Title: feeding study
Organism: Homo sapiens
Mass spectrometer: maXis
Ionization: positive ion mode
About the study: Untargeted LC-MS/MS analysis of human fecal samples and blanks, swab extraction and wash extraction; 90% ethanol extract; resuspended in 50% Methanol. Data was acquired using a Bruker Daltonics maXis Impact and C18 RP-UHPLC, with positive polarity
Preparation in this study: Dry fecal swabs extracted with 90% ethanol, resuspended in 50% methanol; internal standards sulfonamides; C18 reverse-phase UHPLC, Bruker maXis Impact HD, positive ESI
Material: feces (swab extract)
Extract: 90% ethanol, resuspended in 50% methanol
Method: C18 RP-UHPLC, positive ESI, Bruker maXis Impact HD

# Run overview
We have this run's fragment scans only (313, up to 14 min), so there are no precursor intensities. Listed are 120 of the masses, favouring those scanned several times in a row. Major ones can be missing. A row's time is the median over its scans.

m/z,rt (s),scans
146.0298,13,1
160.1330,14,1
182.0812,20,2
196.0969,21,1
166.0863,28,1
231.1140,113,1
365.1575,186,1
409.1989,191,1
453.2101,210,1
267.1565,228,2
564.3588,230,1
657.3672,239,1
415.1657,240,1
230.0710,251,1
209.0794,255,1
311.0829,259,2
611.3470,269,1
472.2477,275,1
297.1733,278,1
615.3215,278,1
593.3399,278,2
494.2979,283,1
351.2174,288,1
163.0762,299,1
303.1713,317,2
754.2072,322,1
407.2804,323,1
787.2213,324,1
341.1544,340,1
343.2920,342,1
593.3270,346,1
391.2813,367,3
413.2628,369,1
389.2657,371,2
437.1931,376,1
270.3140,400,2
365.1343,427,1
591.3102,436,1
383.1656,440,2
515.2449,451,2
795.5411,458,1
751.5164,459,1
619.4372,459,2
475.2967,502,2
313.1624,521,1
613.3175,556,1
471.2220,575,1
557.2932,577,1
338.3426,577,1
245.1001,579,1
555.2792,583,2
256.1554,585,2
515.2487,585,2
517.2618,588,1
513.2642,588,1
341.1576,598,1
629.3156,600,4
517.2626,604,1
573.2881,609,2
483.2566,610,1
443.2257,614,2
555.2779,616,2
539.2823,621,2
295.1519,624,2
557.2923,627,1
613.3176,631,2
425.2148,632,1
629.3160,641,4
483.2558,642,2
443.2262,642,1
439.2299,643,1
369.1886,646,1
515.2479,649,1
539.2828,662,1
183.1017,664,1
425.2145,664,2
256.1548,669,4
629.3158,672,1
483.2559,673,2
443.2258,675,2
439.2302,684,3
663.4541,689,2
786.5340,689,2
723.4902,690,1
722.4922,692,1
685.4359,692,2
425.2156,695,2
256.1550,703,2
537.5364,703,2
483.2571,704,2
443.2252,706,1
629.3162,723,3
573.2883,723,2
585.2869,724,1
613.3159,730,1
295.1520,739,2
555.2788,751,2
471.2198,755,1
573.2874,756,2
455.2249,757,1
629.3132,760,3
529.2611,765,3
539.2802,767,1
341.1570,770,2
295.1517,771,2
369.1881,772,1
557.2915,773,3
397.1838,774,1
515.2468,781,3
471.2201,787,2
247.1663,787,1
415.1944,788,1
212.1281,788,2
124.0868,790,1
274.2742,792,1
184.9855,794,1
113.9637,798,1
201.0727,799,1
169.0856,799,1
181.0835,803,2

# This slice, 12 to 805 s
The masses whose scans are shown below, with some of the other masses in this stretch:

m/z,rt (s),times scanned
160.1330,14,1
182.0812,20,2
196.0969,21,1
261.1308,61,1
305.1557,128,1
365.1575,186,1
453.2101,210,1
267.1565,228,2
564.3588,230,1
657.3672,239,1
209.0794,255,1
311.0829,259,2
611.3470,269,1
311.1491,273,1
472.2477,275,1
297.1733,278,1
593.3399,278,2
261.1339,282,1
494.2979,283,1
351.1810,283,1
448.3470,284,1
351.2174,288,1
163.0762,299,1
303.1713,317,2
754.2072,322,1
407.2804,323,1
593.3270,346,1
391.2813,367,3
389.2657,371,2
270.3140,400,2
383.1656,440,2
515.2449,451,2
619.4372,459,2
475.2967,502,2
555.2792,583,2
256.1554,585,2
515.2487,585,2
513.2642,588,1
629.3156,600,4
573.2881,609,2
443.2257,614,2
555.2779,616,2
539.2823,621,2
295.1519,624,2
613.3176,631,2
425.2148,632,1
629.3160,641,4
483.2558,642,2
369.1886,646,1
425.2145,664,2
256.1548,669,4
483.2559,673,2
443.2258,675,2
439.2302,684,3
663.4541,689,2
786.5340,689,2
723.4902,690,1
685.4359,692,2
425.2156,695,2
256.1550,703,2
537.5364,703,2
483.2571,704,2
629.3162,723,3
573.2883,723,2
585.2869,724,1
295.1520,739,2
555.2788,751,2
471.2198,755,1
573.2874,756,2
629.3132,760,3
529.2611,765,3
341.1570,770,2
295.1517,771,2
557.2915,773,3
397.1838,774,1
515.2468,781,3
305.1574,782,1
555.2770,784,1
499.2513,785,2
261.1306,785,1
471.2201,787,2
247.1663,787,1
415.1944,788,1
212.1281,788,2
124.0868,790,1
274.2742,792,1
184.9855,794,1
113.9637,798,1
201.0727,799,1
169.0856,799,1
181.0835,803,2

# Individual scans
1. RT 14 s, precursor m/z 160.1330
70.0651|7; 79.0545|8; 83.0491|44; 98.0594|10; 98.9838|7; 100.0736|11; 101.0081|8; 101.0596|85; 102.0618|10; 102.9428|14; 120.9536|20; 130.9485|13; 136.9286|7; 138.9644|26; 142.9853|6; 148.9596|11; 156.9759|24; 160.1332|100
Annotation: The ion is C8H18NO2+. A better scan would help confirm this.
Assigned peaks: 70.0651 = C4H8N+ (loss of C4H10O2) | 79.0545 = C6H7+ | 83.0491 = C5H7O+ | 98.0594 = C5H8NO+ | 101.0596 = C5H9O2+ (loss of C3H9N) | 160.1332 = precursor
Ranked candidates for C8H18NO2 [M]+: (2-hydroxy-4-oxopentyl)-trimethylazanium, CC(=O)CC(O)C[N+](C)(C)C (24%) | not listed (76%)

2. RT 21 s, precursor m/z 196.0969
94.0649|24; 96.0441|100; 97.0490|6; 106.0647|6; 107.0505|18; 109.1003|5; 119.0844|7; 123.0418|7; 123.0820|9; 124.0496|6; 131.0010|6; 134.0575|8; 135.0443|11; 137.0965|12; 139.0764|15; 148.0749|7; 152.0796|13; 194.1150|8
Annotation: Ion C10H14NO3+, likely [M+H]+ of C10H13NO3; structure open.
Assigned peaks: 94.0649 = C6H8N+ | 96.0441 = C5H6NO+ | 106.0647 = C7H8N+ (loss of C3H6O3) | 107.0505 = C7H7O+ (loss of C3H7NO2) | 109.1003 = C8H13+ (loss of C2HNO3) | 119.0844 = C9H11+ (loss of CH3NO3) | 135.0443 = C8H7O2+ (loss of C2H7NO) | 137.0965 = C9H13O+ (loss of CHNO2) | 139.0764 = C8H11O2+ (loss of C2H3NO) | 148.0749 = C9H10NO+ (loss of CH4O2)

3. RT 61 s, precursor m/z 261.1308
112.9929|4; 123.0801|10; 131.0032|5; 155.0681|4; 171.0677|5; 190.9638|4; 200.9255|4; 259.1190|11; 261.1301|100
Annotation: The ion is C10H22NaO6+. Another ion of the same compound would help confirm this.

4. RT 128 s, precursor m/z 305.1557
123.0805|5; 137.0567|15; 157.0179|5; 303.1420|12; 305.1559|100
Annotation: [M+Na]+ of C12H26O7; best candidate, uncertain: Hexaethylene glycol, OCCOCCOCCOCCOCCOCCO. Another ion of the same compound would help confirm this.

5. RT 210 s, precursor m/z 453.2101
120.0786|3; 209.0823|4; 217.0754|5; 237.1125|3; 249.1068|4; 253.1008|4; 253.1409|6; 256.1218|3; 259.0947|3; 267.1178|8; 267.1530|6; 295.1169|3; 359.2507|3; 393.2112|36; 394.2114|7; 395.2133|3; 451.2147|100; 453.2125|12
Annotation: Tentative composition C18H38KO10+. Another ion of the same compound would help confirm this. Much of the strong signal is not assigned to this ion.

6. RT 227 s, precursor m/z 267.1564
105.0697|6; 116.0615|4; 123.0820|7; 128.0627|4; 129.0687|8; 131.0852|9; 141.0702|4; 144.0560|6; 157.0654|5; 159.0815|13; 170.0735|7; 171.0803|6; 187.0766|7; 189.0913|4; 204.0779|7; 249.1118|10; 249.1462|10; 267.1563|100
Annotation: Tentative composition C15H23O4+. A better scan would help confirm this.
Assigned peaks: 105.0697 = C8H9+ | 129.0687 = C10H9+ | 131.0852 = C10H11+ | 141.0702 = C11H9+ | 171.0803 = C12H11O+ | 187.0766 = C12H11O2+ | 189.0913 = C12H13O2+ | 249.1462 = C15H21O3+ (loss of H2O) | 267.1563 = precursor

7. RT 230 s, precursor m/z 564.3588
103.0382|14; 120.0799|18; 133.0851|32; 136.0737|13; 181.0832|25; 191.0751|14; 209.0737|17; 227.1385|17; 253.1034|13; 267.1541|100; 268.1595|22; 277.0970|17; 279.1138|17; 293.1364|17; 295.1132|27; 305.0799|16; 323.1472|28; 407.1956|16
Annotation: Tentative composition C24H54NO13+. A better scan would help confirm this. Much of the strong signal is not assigned to this ion.

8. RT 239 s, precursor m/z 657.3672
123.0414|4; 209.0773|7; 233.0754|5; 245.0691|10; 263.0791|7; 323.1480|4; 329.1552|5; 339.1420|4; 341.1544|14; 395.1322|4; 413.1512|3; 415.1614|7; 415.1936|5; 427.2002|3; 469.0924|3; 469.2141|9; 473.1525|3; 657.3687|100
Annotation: Tentative composition C28H58NaO15+. Another ion of the same compound would help confirm this.

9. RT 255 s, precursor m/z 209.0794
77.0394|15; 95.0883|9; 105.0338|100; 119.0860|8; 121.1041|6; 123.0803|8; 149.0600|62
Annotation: Ion C11H13O4+, likely [M+H]+ of C11H12O4; structure open. A better scan would help confirm this.
Assigned peaks: 77.0394 = C6H5+ | 105.0338 = C7H5O+ | 119.0860 = C9H11+ (loss of C2H2O4) | 149.0600 = C9H9O2+ (loss of C2H4O2)

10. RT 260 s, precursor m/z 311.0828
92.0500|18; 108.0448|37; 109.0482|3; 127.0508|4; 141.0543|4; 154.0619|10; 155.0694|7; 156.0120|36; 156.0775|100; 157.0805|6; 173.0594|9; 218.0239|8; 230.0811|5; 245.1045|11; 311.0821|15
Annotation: [M+H]+ of C12H14N4O4S, probably Sulfadimethoxine, COc1cc(NS(=O)(=O)c2ccc(N)cc2)nc(OC)n1. Class: Benzene and substituted derivatives.
Assigned peaks: 92.0500 = C6H6N+ | 108.0448 = C6H6NO+ | 141.0543 = C7H9O3+ | 155.0694 = C8H11O3+ | 156.0120 = C6H6NO2S+ | 218.0239 = C6H8N3O4S+ (loss of C6H7N) | 245.1045 = C12H13N4O2+ (loss of H2O2S) | 311.0821 = precursor
Ranked candidates for C12H14N4O4S [M+H]+: Sulfadimethoxine, COc1cc(NS(=O)(=O)c2ccc(N)cc2)nc(OC)n1 (79%) | sulphamoprine, COc1cc(OC)nc(NS(=O)(=O)c2ccc(N)cc2)n1 (9%) | Sulfadoxine, COc1ncnc(NS(=O)(=O)c2ccc(N)cc2)c1OC (5%) | not listed (7%)

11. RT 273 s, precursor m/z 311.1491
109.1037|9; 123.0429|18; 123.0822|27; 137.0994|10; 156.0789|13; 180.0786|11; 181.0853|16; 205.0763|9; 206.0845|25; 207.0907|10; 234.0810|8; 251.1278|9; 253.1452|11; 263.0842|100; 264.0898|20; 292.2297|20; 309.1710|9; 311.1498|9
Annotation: Tentative composition C14H24NaO6+. This spectrum alone may not be enough to confirm it. Much of the strong signal is not assigned to this ion.

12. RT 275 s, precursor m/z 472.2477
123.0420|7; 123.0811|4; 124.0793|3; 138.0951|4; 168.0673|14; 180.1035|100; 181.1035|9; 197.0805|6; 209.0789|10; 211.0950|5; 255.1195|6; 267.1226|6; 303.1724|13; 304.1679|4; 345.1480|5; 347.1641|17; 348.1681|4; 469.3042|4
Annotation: Ranked ion formulas (unconfirmed): C22H38N3O6S+, score 0.10. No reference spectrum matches.

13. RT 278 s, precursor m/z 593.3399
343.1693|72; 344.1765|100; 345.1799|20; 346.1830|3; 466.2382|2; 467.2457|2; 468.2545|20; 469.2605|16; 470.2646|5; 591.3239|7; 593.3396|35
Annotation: Ion C33H45N4O6+, likely [M+H]+ of C33H44N4O6; structure open. Class: Tetrapyrroles and derivatives. A better scan would help confirm this.
Assigned peaks: 343.1693 = C24H23O2+ | 344.1765 = C22H22N3O+ | 468.2545 = C31H34NO3+
Ranked candidates for C33H44N4O6 [M+H]+: CCC1=C(C)C(=O)NC1CC1=NC(=Cc2[nH]c(CC3NC(=O)C(CC)C3C)c(C)c2CCC(=O)O)C(CCC(=O)O)=C1C (in silico) (10%) | CCC=C(C)C(Cc1[nH]c(C=C2N=C(CC3NC(=O)C(C)=C3CC)C(C)=C2CCC(=O)O)c(CCC(=O)O)c1C)NC=O (3%) | not listed (87%)

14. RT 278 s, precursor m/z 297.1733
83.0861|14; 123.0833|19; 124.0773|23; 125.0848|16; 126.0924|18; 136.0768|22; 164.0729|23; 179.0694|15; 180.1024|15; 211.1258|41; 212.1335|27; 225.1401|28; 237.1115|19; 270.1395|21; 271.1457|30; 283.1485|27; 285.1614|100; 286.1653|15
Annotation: Low-mass fragments fit 126.0924 C7H12NO+, 83.0861 C6H11+. Formula: undetermined. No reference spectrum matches.

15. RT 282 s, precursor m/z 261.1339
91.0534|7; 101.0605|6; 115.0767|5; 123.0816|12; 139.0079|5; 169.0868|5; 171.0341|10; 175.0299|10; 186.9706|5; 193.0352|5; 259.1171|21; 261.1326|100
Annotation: Precursor loses C6H10O4 to 115.0767. Low-mass fragments fit 115.0767 C6H11O2+. Formula: undetermined. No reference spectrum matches.

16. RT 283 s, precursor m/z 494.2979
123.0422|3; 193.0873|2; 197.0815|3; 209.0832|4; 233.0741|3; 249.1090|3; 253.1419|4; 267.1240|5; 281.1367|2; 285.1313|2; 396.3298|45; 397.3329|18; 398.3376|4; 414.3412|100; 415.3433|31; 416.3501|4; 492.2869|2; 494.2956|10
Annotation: Ion C27H44NO5S+, likely [M+H]+ of C27H43NO5S; structure open. Much of the strong signal is not assigned to this ion.

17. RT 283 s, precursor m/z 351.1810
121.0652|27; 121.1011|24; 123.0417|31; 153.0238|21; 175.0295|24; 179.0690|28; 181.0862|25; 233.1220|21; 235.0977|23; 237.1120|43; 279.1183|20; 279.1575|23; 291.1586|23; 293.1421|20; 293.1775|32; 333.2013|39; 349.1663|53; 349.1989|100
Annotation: Tentative composition C17H28NaO6+. This spectrum alone may not be enough to confirm it.

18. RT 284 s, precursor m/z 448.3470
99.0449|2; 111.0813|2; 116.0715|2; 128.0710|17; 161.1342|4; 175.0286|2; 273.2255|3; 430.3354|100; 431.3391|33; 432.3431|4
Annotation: The ion is C27H46NO4+. A better scan would help confirm this.

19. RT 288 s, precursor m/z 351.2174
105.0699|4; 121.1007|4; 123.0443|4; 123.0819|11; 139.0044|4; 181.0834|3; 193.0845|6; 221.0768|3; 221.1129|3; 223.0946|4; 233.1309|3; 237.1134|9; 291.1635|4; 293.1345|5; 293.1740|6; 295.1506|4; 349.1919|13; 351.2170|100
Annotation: Tentative composition C20H31O5+. A better scan would help confirm this.

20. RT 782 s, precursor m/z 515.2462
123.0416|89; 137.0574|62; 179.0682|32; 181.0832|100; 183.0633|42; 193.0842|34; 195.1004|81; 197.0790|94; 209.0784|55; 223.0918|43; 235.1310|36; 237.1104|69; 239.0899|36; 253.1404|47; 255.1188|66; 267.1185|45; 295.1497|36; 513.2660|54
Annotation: Tentative composition C21H35N6O9+. This spectrum alone may not be enough to confirm it.

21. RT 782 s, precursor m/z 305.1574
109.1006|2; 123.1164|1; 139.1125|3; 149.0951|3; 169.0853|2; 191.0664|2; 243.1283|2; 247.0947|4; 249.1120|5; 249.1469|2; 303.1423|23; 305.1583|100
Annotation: Ranked ion formulas (unconfirmed): C14H25O7+, score 0.12. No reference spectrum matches.

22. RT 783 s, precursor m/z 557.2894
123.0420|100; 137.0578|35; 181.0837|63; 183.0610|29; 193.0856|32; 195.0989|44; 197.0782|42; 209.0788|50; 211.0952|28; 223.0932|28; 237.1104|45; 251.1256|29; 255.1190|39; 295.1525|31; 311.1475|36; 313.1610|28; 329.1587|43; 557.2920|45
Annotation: Ranked ion formulas (unconfirmed): C26H46NaO11+, score 0.09. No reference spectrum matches.

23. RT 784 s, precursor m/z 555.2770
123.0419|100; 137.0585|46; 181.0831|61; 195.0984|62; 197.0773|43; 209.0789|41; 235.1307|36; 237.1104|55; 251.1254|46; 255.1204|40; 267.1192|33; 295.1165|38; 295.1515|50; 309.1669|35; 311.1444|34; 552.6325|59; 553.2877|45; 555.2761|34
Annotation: Ranked ion formulas (unconfirmed): C26H44NaO11+, score 0.09. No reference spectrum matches.

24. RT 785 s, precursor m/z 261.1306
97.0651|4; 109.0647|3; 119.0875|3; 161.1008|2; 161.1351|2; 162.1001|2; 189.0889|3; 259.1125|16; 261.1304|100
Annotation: Ranked ion formulas (unconfirmed): C16H21OS+, score 0.60. If C16H21OS+: fragments: 161.1008 C8H17OS+, 119.0875 C6H15S+, 109.0647 C7H9O+, 97.0651 C6H9O+. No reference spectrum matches.

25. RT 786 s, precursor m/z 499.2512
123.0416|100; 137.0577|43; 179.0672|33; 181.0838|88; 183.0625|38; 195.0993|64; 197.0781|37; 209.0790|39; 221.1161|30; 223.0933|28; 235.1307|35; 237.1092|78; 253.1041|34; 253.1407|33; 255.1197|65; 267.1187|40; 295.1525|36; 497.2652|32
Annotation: Tentative composition C23H40NaO10+. A better scan would help confirm this.
Assigned peaks: 223.0933 = C10H16NaO4+

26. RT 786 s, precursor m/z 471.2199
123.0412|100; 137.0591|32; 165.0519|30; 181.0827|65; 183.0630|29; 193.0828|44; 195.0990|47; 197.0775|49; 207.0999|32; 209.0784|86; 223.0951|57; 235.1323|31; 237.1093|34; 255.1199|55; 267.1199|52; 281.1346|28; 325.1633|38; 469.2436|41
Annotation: Precursor loses C6H10O4 to 325.1633. Ranked ion formulas (unconfirmed): C21H36NaO10+, score 0.10. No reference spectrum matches.

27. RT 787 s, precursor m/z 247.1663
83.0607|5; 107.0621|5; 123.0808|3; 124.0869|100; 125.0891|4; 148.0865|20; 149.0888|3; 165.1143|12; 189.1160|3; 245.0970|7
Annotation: Tentative composition C12H19N6+.
Assigned peaks: 83.0607 = C4H7N2+ | 124.0869 = C6H10N3+ | 148.0865 = C8H10N3+ (loss of C4H9N3) | 165.1143 = C8H13N4+ (loss of C4H6N2)

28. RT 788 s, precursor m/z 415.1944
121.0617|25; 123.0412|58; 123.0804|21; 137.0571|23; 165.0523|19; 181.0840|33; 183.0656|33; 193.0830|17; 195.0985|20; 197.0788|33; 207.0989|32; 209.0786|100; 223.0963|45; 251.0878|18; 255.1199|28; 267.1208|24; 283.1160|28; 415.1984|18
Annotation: Tentative composition C18H32NaO9+. Another ion of the same compound would help confirm this.
Assigned peaks: 121.0617 = C6H10NaO+ | 165.0523 = C7H10NaO3+ | 207.0989 = C10H16NaO3+ | 223.0963 = C12H15O4+ | 251.0878 = C11H16NaO5+ | 283.1160 = C12H20NaO6+

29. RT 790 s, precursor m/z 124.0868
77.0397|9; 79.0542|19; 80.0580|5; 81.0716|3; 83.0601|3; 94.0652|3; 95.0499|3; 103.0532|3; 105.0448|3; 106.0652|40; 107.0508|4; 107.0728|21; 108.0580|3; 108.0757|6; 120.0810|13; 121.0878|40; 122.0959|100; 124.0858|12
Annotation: Tentative composition C6H10N3+. A better scan would help confirm this. Much of the strong signal is not assigned to this ion.

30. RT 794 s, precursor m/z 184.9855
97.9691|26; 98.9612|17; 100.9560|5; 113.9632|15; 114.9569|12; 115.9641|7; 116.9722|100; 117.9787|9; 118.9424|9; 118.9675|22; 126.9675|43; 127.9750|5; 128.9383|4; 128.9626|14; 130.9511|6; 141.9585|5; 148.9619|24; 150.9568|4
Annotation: Likely inorganic or metal-containing ion.

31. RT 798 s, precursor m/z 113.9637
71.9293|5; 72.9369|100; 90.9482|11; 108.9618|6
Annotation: Likely iron adduct ion: FeC2H4NO+.

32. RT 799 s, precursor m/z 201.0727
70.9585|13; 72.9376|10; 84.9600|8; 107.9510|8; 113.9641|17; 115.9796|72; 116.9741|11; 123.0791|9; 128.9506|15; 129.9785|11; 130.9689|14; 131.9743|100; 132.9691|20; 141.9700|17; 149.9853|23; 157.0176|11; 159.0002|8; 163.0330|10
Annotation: Likely inorganic or metal-containing ion.

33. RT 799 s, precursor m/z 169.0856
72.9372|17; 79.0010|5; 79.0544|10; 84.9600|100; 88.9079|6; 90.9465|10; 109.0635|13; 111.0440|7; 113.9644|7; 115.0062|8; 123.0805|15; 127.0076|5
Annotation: Tentative composition C9H13O3+. This spectrum alone may not be enough to confirm it. Much of the strong signal is not assigned to this ion.

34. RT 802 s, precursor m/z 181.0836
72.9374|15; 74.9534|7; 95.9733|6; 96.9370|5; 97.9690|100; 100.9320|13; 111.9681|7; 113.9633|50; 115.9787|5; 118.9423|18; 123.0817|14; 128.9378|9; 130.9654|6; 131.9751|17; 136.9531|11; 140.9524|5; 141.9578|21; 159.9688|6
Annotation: Likely inorganic or metal-containing ion.

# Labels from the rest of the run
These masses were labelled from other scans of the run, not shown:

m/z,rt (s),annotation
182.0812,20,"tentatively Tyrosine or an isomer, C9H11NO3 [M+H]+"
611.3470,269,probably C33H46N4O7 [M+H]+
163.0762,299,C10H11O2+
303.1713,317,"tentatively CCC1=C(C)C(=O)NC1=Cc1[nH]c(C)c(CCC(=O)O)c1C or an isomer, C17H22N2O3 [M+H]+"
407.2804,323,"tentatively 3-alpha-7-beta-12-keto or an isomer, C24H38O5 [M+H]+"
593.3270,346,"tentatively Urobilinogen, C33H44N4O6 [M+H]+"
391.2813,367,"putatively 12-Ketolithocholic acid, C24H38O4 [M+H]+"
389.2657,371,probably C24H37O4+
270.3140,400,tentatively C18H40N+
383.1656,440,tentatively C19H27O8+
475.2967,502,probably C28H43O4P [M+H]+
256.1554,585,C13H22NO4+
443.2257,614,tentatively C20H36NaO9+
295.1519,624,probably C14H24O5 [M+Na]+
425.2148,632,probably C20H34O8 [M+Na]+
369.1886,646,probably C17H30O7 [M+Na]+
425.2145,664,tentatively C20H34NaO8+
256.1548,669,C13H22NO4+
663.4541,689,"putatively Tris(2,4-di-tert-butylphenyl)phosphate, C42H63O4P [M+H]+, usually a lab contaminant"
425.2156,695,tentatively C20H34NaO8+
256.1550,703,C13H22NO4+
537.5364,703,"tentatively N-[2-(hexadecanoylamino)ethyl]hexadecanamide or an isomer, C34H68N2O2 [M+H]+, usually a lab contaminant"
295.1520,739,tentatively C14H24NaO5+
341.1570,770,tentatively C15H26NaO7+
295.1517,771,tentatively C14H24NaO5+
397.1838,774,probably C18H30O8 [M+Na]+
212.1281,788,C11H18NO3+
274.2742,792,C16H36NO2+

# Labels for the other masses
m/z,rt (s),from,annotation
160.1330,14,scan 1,probably C8H18NO2+
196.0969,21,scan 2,probably C10H13NO3 [M+H]+
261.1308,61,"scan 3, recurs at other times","probably C10H22NaO6+ (perhaps background, or a peak's tail)"
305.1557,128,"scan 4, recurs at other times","tentatively Hexaethylene glycol, C12H26O7 [M+Na]+, usually a lab contaminant (perhaps background, or a peak's tail)"
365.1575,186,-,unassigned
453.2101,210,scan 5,tentatively C18H38KO10+ (the spectrum may be mixed)
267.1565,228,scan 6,tentatively C15H23O4+
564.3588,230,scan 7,tentatively C24H54NO13+ (the spectrum may be mixed)
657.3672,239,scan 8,tentatively C28H58NaO15+
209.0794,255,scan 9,probably C11H12O4 [M+H]+
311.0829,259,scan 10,"likely Sulfadimethoxine, C12H14N4O4S [M+H]+, often an added standard"
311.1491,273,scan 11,tentatively C14H24NaO6+ (the spectrum may be mixed)
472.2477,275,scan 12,unassigned
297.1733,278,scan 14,unassigned
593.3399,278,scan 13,probably C33H44N4O6 [M+H]+
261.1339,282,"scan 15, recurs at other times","unassigned (perhaps background, or a peak's tail)"
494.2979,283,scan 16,probably C27H43NO5S [M+H]+ (the spectrum may be mixed)
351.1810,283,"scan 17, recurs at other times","tentatively C17H28NaO6+ (perhaps background, or a peak's tail)"
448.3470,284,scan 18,probably C27H46NO4+
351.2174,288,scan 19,tentatively C20H31O5+
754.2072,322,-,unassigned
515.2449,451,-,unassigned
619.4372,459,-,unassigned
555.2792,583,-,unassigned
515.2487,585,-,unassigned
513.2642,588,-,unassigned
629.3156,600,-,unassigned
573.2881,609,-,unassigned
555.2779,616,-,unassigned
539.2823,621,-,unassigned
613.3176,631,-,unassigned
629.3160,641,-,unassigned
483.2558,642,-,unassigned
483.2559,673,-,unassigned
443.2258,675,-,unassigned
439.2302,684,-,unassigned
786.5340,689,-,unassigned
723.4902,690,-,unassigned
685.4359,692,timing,"probably [M+Na]+ of the molecule that gives 663.4541 (putatively Tris(2,4-di-tert-butylphenyl)phosphate), usually a lab contaminant"
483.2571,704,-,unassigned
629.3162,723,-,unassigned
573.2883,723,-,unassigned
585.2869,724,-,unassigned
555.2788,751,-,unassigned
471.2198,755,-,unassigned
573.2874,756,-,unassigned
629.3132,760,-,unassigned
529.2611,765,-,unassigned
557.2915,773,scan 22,unassigned
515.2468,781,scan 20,tentatively C21H35N6O9+
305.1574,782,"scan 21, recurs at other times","unassigned (perhaps background, or a peak's tail)"
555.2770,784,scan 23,unassigned
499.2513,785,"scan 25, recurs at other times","tentatively C23H40NaO10+ (perhaps background, or a peak's tail)"
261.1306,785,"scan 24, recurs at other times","unassigned (perhaps background, or a peak's tail)"
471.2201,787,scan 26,unassigned
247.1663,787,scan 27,tentatively C12H19N6+
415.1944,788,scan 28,tentatively C18H32NaO9+
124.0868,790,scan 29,tentatively C6H10N3+ (the spectrum may be mixed)
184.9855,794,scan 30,probably an inorganic or metal-containing ion
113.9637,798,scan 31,probably an iron adduct ion
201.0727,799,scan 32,probably an inorganic or metal-containing ion
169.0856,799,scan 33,tentatively C9H13O3+ (the spectrum may be mixed)
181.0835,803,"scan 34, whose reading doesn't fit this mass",unassigned

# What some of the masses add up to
- At 689 s, 2 masses probably come from one molecule, putatively Tris(2,4-di-tert-butylphenyl)phosphate (C42H63O4P), usually a lab contaminant: 663.4541 [M+H]+ and 685.4359 [M+Na]+.